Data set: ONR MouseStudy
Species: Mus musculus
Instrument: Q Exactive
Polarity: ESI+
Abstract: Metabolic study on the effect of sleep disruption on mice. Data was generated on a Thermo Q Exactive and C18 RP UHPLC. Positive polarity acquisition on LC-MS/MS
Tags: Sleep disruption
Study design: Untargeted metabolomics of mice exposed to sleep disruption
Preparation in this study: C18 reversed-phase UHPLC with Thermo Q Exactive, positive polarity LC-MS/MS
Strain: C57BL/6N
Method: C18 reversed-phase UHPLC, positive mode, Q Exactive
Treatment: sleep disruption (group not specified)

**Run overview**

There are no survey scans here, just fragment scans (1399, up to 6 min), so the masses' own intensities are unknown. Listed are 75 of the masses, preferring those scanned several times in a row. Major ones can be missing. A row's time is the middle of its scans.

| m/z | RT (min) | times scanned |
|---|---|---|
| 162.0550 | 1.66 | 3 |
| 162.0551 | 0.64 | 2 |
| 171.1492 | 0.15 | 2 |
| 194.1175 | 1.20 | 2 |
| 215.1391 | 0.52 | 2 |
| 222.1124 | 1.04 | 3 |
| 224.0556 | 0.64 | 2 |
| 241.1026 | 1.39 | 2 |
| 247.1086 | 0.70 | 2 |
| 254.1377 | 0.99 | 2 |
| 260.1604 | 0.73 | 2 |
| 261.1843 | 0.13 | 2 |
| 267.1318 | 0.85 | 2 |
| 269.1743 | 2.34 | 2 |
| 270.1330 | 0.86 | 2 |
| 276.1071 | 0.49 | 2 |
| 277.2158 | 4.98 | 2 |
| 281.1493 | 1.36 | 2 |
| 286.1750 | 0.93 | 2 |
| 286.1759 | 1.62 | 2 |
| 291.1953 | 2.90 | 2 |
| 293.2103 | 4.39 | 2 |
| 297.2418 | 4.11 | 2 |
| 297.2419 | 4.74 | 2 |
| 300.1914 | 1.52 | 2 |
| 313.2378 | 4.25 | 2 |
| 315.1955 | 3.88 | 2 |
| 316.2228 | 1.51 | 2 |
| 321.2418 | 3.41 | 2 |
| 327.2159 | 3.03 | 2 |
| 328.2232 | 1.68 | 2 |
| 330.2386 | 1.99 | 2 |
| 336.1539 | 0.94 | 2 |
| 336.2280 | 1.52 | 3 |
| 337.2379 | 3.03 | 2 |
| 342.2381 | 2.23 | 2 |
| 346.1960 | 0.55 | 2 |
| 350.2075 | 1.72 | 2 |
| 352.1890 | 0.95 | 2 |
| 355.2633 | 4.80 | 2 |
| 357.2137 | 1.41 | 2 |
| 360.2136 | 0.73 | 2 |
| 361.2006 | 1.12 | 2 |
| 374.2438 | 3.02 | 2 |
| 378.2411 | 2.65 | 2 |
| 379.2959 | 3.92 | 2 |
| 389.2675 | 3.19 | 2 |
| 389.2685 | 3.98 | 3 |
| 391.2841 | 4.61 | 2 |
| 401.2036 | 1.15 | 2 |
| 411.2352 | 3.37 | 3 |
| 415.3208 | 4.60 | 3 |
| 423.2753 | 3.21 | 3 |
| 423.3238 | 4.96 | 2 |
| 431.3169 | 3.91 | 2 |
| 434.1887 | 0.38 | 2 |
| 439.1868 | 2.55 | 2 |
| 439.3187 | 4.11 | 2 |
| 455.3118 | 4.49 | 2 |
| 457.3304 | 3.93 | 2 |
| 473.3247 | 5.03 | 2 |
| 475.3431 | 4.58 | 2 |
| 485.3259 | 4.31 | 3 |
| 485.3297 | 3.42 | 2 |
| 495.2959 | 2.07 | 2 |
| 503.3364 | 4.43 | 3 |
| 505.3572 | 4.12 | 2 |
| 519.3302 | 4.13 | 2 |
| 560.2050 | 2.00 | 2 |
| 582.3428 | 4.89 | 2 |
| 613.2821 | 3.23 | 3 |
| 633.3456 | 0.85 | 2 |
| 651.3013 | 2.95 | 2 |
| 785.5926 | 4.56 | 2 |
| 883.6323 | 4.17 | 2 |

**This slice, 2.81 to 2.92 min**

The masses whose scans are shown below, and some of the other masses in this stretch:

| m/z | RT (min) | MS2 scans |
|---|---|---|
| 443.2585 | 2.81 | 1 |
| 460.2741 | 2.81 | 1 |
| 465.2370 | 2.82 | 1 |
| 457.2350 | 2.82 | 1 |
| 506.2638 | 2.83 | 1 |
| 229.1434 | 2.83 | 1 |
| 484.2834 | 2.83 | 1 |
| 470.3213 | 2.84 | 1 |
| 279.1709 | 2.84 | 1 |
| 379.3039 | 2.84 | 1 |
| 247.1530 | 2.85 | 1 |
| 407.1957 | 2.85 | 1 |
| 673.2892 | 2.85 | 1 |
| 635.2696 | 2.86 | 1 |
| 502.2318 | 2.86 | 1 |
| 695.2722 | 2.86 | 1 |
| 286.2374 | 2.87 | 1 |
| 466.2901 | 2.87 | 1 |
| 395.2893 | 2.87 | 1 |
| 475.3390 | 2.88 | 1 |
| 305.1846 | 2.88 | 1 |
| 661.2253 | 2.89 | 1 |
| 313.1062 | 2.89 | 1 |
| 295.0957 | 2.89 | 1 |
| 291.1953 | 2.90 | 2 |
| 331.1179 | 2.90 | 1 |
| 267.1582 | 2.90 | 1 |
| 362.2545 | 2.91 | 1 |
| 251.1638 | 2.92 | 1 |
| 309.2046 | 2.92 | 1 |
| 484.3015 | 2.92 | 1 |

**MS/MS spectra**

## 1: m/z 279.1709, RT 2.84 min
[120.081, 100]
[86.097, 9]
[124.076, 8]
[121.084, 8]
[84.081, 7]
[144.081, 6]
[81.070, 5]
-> Tentatively H-Leu-Phe-OH, CC(C)CC(N)C(=O)NC(Cc1ccccc1)C(=O)O or a related isomer (C15H22N2O3, [M+H]+). Confidence 0.63. Class: Carboxylic acids and derivatives.
Peak assignments: 144.081: C10H10N+ loss of C5H13NO3 | 124.076: C7H10NO+ loss of C8H13NO2 | 120.081: C8H10N+ loss of C7H13NO3 | 86.097: C5H12N+ loss of C10H11NO3 | 84.081: C5H10N+ loss of C10H13NO3 | 81.070: C6H9+ loss of C9H14N2O3
Possible structures for C15H22N2O3 [M+H]+ (probability): H-Leu-Phe-OH, CC(C)CC(N)C(=O)NC(Cc1ccccc1)C(=O)O 14% | Phenylalanylisoleucine, CCC(C)C(NC(=O)C(N)Cc1ccccc1)C(=O)O 11% | H-Ile-Phe, CCC(C)C(N)C(=O)NC(Cc1ccccc1)C(=O)O 8% | H-Phe-Leu-OH, CC(C)CC(NC(=O)C(N)Cc1ccccc1)C(=O)O 3% | something else 64%

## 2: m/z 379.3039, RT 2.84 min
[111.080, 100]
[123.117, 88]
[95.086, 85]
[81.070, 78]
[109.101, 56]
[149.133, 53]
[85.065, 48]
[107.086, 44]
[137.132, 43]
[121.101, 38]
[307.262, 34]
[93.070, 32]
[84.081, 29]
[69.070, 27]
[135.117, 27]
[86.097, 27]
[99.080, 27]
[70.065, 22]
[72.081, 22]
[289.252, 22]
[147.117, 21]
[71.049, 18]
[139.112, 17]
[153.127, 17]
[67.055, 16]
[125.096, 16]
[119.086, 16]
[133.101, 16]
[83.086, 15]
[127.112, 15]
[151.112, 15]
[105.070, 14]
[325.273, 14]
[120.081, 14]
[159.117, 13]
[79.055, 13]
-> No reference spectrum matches. No confident formula. Precursor loses 3 H2O to 325.273. Low-mass fragments fit 159.117 C12H15+, 153.127 C10H17O+, 149.133 C11H17+, 147.117 C11H15+, 137.132 C10H17+, 135.117 C10H15+, 127.112 C8H15O+, 125.096 C8H13O+, 123.117 C9H15+, 120.081 C8H10N+, 119.086 C9H11+, 111.080 C7H11O+, 109.101 C8H13+, 107.086 C8H11+, 105.070 C8H9+, 99.080 C6H11O+, 95.086 C7H11+, 93.070 C7H9+, 86.097 C5H12N+, 85.065 C5H9O+, 84.081 C5H10N+, 83.086 C6H11+, 81.070 C6H9+, 79.055 C6H7+, 72.081 C4H10N+, 71.049 C4H7O+, 70.065 C4H8N+, 69.070 C5H9+, 67.055 C5H7+. Possible markers: 86.097 (leucine or isoleucine immonium), 84.081 (lysine or pipecolate immonium), 70.065 (proline immonium).

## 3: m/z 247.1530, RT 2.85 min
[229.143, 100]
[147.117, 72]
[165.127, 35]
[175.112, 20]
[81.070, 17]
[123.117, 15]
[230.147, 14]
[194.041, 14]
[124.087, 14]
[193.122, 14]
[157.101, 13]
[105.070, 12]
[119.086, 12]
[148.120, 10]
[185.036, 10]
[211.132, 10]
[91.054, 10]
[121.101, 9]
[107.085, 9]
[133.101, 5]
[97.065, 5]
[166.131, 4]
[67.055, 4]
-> C12H23O5+; most likely C12H22O5 as [M+H]+. No structure assigned. Confidence 0.98.
Peak assignments: 229.143: C12H21O4+ loss of H2O | 211.132: C12H19O3+ loss of 2 H2O | 193.122: C12H17O2+ loss of 3 H2O | 175.112: C12H15O+ | 165.127: C11H17O+ | 157.101: C12H13+ | 147.117: C11H15+ | 123.117: C9H15+ loss of C3H8O5 | 119.086: C9H11+ | 107.085: C8H11+ | 105.070: C8H9+ | 97.065: C6H9O+ loss of C6H14O4 | 91.054: C7H7+ | 81.070: C6H9+ loss of C6H14O5 | 67.055: C5H7+ loss of C7H16O5

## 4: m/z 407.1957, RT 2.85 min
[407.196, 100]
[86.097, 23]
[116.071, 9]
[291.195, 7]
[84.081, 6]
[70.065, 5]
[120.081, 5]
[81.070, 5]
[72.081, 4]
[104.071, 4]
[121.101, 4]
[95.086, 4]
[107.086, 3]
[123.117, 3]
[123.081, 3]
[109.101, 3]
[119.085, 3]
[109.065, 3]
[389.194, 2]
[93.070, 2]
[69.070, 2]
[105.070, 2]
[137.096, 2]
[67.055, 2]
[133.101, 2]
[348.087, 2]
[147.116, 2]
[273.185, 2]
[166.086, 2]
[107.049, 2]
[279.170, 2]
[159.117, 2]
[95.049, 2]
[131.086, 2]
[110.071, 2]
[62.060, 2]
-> Best ion formula, uncertain: C22H28N2NaO4+. Another ion of the same compound would help confirm this. Confidence 0.51.
Peak assignments: 407.196: C22H28N2NaO4+ precursor | 291.195: C18H27O3+ loss of C4HN2NaO | 279.170: C15H23N2O3+ loss of C7H5NaO | 273.185: C18H25O2+ loss of C4H3N2NaO2 | 166.086: C9H12NO2+ | 159.117: C12H15+ | 147.116: C11H15+ | 137.096: C9H13O+ | 131.086: C10H11+ | 123.117: C9H15+ | 123.081: C8H11O+ | 120.081: C8H10N+ | 119.085: C9H11+ | 116.071: C5H10NO2+ | 109.101: C8H13+ | 109.065: C7H9O+ | 107.086: C8H11+ | 107.049: C7H7O+ | 105.070: C8H9+ | 104.071: C4H10NO2+ | 95.086: C7H11+ | 95.049: C6H7O+ | 93.070: C7H9+ | 86.097: C5H12N+ | 84.081: C5H10N+ | 81.070: C6H9+ | 72.081: C4H10N+ | 70.065: C4H8N+ | 69.070: C5H9+ | 67.055: C5H7+ | 62.060: C2H8NO+

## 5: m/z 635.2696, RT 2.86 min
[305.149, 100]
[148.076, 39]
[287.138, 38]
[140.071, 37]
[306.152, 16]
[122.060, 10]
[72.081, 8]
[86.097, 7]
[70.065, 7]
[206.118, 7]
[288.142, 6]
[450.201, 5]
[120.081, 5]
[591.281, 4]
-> C33H39N4O9+; most likely C33H38N4O9 as [M+H]+. No structure assigned. Confidence 0.90.
Peak assignments: 591.281: C32H39N4O7+ loss of CO2 | 450.201: C25H28N3O5+ loss of C8H11NO4 | 305.149: C16H21N2O4+ | 287.138: C16H19N2O3+ | 206.118: C12H16NO2+ | 148.076: C9H10NO+ | 140.071: C7H10NO2+ | 122.060: C7H8NO+ | 120.081: C8H10N+ | 86.097: C5H12N+ | 72.081: C4H10N+ | 70.065: C4H8N+

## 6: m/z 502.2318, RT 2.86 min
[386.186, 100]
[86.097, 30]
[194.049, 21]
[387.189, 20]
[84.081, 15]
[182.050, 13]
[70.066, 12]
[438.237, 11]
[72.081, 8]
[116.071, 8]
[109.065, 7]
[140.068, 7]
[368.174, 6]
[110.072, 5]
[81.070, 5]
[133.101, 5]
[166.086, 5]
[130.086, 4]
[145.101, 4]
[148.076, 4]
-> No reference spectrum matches. No confident formula. Low-mass fragments fit 116.071 C5H10NO2+, 109.065 C7H9O+, 86.097 C5H12N+, 84.081 C5H10N+, 81.070 C6H9+, 72.081 C4H10N+, 70.066 C4H8N+. Possible markers: 86.097 (leucine or isoleucine immonium).

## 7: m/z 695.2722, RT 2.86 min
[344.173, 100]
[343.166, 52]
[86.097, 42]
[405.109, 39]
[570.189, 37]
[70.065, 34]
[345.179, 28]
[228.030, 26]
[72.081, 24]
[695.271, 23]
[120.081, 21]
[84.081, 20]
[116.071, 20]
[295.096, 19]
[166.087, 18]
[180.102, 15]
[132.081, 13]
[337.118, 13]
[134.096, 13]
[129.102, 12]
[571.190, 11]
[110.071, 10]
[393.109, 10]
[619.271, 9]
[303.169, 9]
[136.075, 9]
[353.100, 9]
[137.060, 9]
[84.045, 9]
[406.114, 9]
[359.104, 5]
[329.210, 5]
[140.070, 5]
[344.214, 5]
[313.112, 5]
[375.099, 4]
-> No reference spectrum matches. Ranked ion formulas (unconfirmed): C26H43N6O16+ 0.35. Low-mass fragments fit 134.096 C9H12N+, 132.081 C9H10N+, 120.081 C8H10N+, 116.071 C5H10NO2+, 110.071 C5H8N3+, 86.097 C5H12N+, 84.081 C5H10N+, 84.045 C4H6NO+, 72.081 C4H10N+, 70.065 C4H8N+. Possible markers: 120.081 (phenylalanine immonium), 86.097 (leucine or isoleucine immonium), 84.081 (lysine or pipecolate immonium).

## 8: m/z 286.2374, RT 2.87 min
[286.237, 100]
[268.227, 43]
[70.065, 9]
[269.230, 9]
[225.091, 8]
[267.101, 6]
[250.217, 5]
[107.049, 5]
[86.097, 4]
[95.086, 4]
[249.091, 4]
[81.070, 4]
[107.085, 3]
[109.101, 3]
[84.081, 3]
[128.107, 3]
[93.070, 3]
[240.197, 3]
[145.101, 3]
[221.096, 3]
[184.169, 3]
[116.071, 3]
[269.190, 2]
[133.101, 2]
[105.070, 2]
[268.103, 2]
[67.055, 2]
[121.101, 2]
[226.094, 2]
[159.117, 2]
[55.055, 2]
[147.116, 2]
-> C16H32NO3+; most likely C16H31NO3 as [M+H]+. No structure assigned. Confidence 0.81.
Peak assignments: 286.237: C16H32NO3+ precursor | 268.227: C16H30NO2+ loss of H2O | 250.217: C16H28NO+ loss of 2 H2O | 184.169: C11H22NO+ loss of C5H10O2 | 147.116: C11H15+ | 145.101: C11H13+ | 128.107: C7H14NO+ loss of C9H18O2 | 116.071: C5H10NO2+ loss of C11H22O | 109.101: C8H13+ loss of C8H19NO3 | 107.085: C8H11+ | 107.049: C7H7O+ | 105.070: C8H9+ | 95.086: C7H11+ loss of C9H21NO3 | 93.070: C7H9+ | 86.097: C5H12N+ | 84.081: C5H10N+ | 81.070: C6H9+ | 70.065: C4H8N+ | 67.055: C5H7+ | 55.055: C4H7+
Possible structures for C16H31NO3 [M+H]+ (probability): CC1NC(CCCCCCCCCC(=O)O)CCC1O (in silico) 13% | something else 87%

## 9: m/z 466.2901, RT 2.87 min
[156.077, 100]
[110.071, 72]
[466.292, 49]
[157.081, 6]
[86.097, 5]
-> Best ion formula, uncertain: C24H40N3O6+. Confidence 0.64. Class: Carboxylic acids and derivatives.
Peak assignments: 466.292: C24H40N3O6+ precursor | 156.077: C6H10N3O2+ | 110.071: C5H8N3+ | 86.097: C5H12N+

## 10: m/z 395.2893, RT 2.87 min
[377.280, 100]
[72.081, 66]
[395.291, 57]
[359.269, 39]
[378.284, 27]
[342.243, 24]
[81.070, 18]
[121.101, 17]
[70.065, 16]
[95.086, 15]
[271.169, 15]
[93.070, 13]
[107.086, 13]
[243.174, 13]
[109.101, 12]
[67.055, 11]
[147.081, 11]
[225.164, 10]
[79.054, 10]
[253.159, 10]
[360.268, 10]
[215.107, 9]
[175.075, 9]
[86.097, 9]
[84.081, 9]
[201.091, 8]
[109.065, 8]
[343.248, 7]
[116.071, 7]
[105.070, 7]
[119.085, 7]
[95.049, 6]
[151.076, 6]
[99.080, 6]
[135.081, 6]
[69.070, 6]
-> C22H39N2O4+; most likely C22H38N2O4 as [M+H]+. No structure assigned. Confidence 0.88.
Peak assignments: 395.291: C22H39N2O4+ precursor | 377.280: C22H37N2O3+ loss of H2O | 359.269: C22H35N2O2+ loss of 2 H2O | 342.243: C22H32NO2+ loss of 2 H2O + NH3 | 215.107: C14H15O2+ | 201.091: C13H13O2+ | 175.075: C11H11O2+ | 151.076: C9H11O2+ | 147.081: C10H11O+ | 135.081: C9H11O+ | 119.085: C9H11+ | 116.071: C5H10NO2+ | 109.101: C8H13+ | 109.065: C7H9O+ | 107.086: C8H11+ | 105.070: C8H9+ | 99.080: C6H11O+ | 95.086: C7H11+ | 95.049: C6H7O+ | 93.070: C7H9+ | 86.097: C5H12N+ | 84.081: C5H10N+ | 81.070: C6H9+ | 79.054: C6H7+ | 72.081: C4H10N+ | 70.065: C4H8N+ | 69.070: C5H9+ | 67.055: C5H7+

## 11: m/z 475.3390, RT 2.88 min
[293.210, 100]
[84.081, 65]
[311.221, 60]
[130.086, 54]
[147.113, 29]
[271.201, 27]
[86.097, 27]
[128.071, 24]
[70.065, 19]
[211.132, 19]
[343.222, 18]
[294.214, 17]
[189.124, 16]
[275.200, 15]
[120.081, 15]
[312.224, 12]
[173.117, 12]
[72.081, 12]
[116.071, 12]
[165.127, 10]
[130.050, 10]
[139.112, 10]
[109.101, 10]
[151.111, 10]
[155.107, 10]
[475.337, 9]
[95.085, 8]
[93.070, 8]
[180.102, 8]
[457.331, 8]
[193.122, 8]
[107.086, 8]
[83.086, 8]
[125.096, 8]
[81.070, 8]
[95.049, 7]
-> Best ion formula, uncertain: C24H47N2O7+. Confidence 0.59.
Peak assignments: 475.337: C24H47N2O7+ precursor | 343.222: C17H31N2O5+ loss of C7H16O2 | 311.221: C18H31O4+ loss of C6H16N2O3 | 271.201: C14H27N2O3+ | 211.132: C12H19O3+ | 193.122: C12H17O2+ | 180.102: C10H14NO2+ | 173.117: C9H17O3+ | 165.127: C11H17O+ | 155.107: C9H15O2+ | 151.111: C10H15O+ | 147.113: C6H15N2O2+ | 139.112: C9H15O+ | 130.086: C6H12NO2+ | 130.050: C5H8NO3+ | 128.071: C6H10NO2+ | 125.096: C8H13O+ | 120.081: C8H10N+ | 116.071: C5H10NO2+ | 109.101: C8H13+ | 107.086: C8H11+ | 95.085: C7H11+ | 95.049: C6H7O+ | 93.070: C7H9+ | 86.097: C5H12N+ | 84.081: C5H10N+ | 83.086: C6H11+ | 81.070: C6H9+ | 72.081: C4H10N+ | 70.065: C4H8N+

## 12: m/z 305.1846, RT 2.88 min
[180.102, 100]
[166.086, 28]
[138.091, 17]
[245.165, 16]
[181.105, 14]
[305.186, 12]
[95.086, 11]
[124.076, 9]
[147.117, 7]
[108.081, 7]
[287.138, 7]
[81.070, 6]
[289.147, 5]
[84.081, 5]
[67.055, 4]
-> The ion is C17H25N2O3+. Confidence 0.98.
Peak assignments: 305.186: C17H25N2O3+ precursor | 245.165: C15H21N2O+ loss of C2H4O2 | 180.102: C10H14NO2+ loss of C7H11NO | 166.086: C9H12NO2+ loss of C8H13NO | 147.117: C11H15+ loss of C6H10N2O3 | 138.091: C8H12NO+ loss of C9H13NO2 | 124.076: C7H10NO+ loss of C10H15NO2 | 108.081: C7H10N+ loss of C10H15NO3 | 95.086: C7H11+ | 84.081: C5H10N+ | 81.070: C6H9+ | 67.055: C5H7+

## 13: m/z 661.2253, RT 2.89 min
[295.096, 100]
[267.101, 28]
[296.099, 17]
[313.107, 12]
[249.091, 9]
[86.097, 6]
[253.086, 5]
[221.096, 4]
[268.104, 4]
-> Best ion formula, uncertain: C36H37O12+. Confidence 0.66.
Peak assignments: 313.107: C18H17O5+ | 295.096: C18H15O4+ | 267.101: C17H15O3+ | 253.086: C16H13O3+ | 249.091: C17H13O2+ | 221.096: C16H13O+

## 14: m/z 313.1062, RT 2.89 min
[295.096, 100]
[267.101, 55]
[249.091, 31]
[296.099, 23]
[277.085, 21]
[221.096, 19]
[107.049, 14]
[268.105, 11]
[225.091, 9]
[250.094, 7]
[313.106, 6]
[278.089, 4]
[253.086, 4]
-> C18H17O5+; most likely C18H16O5 as [M+H]+. No structure assigned. Confidence 0.87.
Peak assignments: 313.106: C18H17O5+ precursor | 295.096: C18H15O4+ loss of H2O | 277.085: C18H13O3+ loss of 2 H2O | 267.101: C17H15O3+ loss of CH2O2 | 253.086: C16H13O3+ loss of C2H4O2 | 249.091: C17H13O2+ loss of CH2O2 + H2O | 225.091: C15H13O2+ loss of C3H4O3 | 221.096: C16H13O+ loss of C2H4O4 | 107.049: C7H7O+

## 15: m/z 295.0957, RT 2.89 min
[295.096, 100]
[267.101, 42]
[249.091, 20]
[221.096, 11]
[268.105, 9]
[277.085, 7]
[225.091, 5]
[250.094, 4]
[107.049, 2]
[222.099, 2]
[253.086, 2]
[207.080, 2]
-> Comes out with scan 14, and together they fit one molecule, C18H16O5, as [M+H]+ there and [M+H-H2O]+ here. The ion is then C18H15O4+.
Peak assignments: 295.096: C18H15O4+ precursor | 277.085: C18H13O3+ loss of H2O | 267.101: C17H15O3+ loss of CO | 253.086: C16H13O3+ loss of C2H2O | 249.091: C17H13O2+ loss of CH2O2 | 225.091: C15H13O2+ loss of C3H2O2 | 221.096: C16H13O+ loss of C2H2O3 | 207.080: C15H11O+ loss of C3H4O3 | 107.049: C7H7O+ loss of C11H8O3

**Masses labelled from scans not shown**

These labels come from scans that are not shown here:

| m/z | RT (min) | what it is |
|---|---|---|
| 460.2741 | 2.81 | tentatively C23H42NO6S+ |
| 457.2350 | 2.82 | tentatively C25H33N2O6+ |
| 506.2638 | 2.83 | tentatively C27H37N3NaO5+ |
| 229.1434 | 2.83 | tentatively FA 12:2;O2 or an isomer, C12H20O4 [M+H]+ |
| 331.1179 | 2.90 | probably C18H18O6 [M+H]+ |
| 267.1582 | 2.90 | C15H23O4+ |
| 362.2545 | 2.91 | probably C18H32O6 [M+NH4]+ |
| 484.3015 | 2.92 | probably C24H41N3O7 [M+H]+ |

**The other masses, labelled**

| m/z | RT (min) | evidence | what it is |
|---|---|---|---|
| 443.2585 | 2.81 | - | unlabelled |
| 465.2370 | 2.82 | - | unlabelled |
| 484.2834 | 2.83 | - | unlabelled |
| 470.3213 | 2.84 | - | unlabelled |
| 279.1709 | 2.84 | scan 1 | tentatively H-Leu-Phe-OH or an isomer, C15H22N2O3 [M+H]+ |
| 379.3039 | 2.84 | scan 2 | unlabelled |
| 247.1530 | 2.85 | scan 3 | probably C12H22O5 [M+H]+ |
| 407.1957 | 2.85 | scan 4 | tentatively C22H28N2NaO4+ |
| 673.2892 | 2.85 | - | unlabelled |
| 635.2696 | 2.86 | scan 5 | probably C33H38N4O9 [M+H]+ |
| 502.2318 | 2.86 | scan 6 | unlabelled |
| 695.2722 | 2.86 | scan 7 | unlabelled |
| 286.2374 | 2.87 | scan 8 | probably C16H31NO3 [M+H]+ |
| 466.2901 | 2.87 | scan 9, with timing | probably [M+H-H2O]+ of the molecule that gives 484.3015 (C24H41N3O7) |
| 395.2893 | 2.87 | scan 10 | probably C22H38N2O4 [M+H]+ |
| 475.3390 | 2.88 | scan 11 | tentatively C24H47N2O7+ |
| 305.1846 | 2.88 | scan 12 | C17H25N2O3+ |
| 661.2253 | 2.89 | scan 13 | tentatively C36H37O12+ |
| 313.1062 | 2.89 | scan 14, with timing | probably [M+H-H2O]+ of the molecule that gives 331.1179 (C18H18O6) |
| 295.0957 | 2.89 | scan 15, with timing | probably [M+H-2H2O]+ of the molecule that gives 331.1179 (C18H18O6) |
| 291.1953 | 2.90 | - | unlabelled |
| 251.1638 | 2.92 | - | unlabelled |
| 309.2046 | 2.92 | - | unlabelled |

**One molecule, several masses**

- At 2.90 min, 3 masses probably come from one molecule, C18H18O6: 331.1179 [M+H]+, 313.1062 [M+H-H2O]+ and 295.0957 [M+H-2H2O]+.
- At 2.92 min, 2 masses probably come from one molecule, C24H41N3O7: 484.3015 [M+H]+ and 466.2901 [M+H-H2O]+.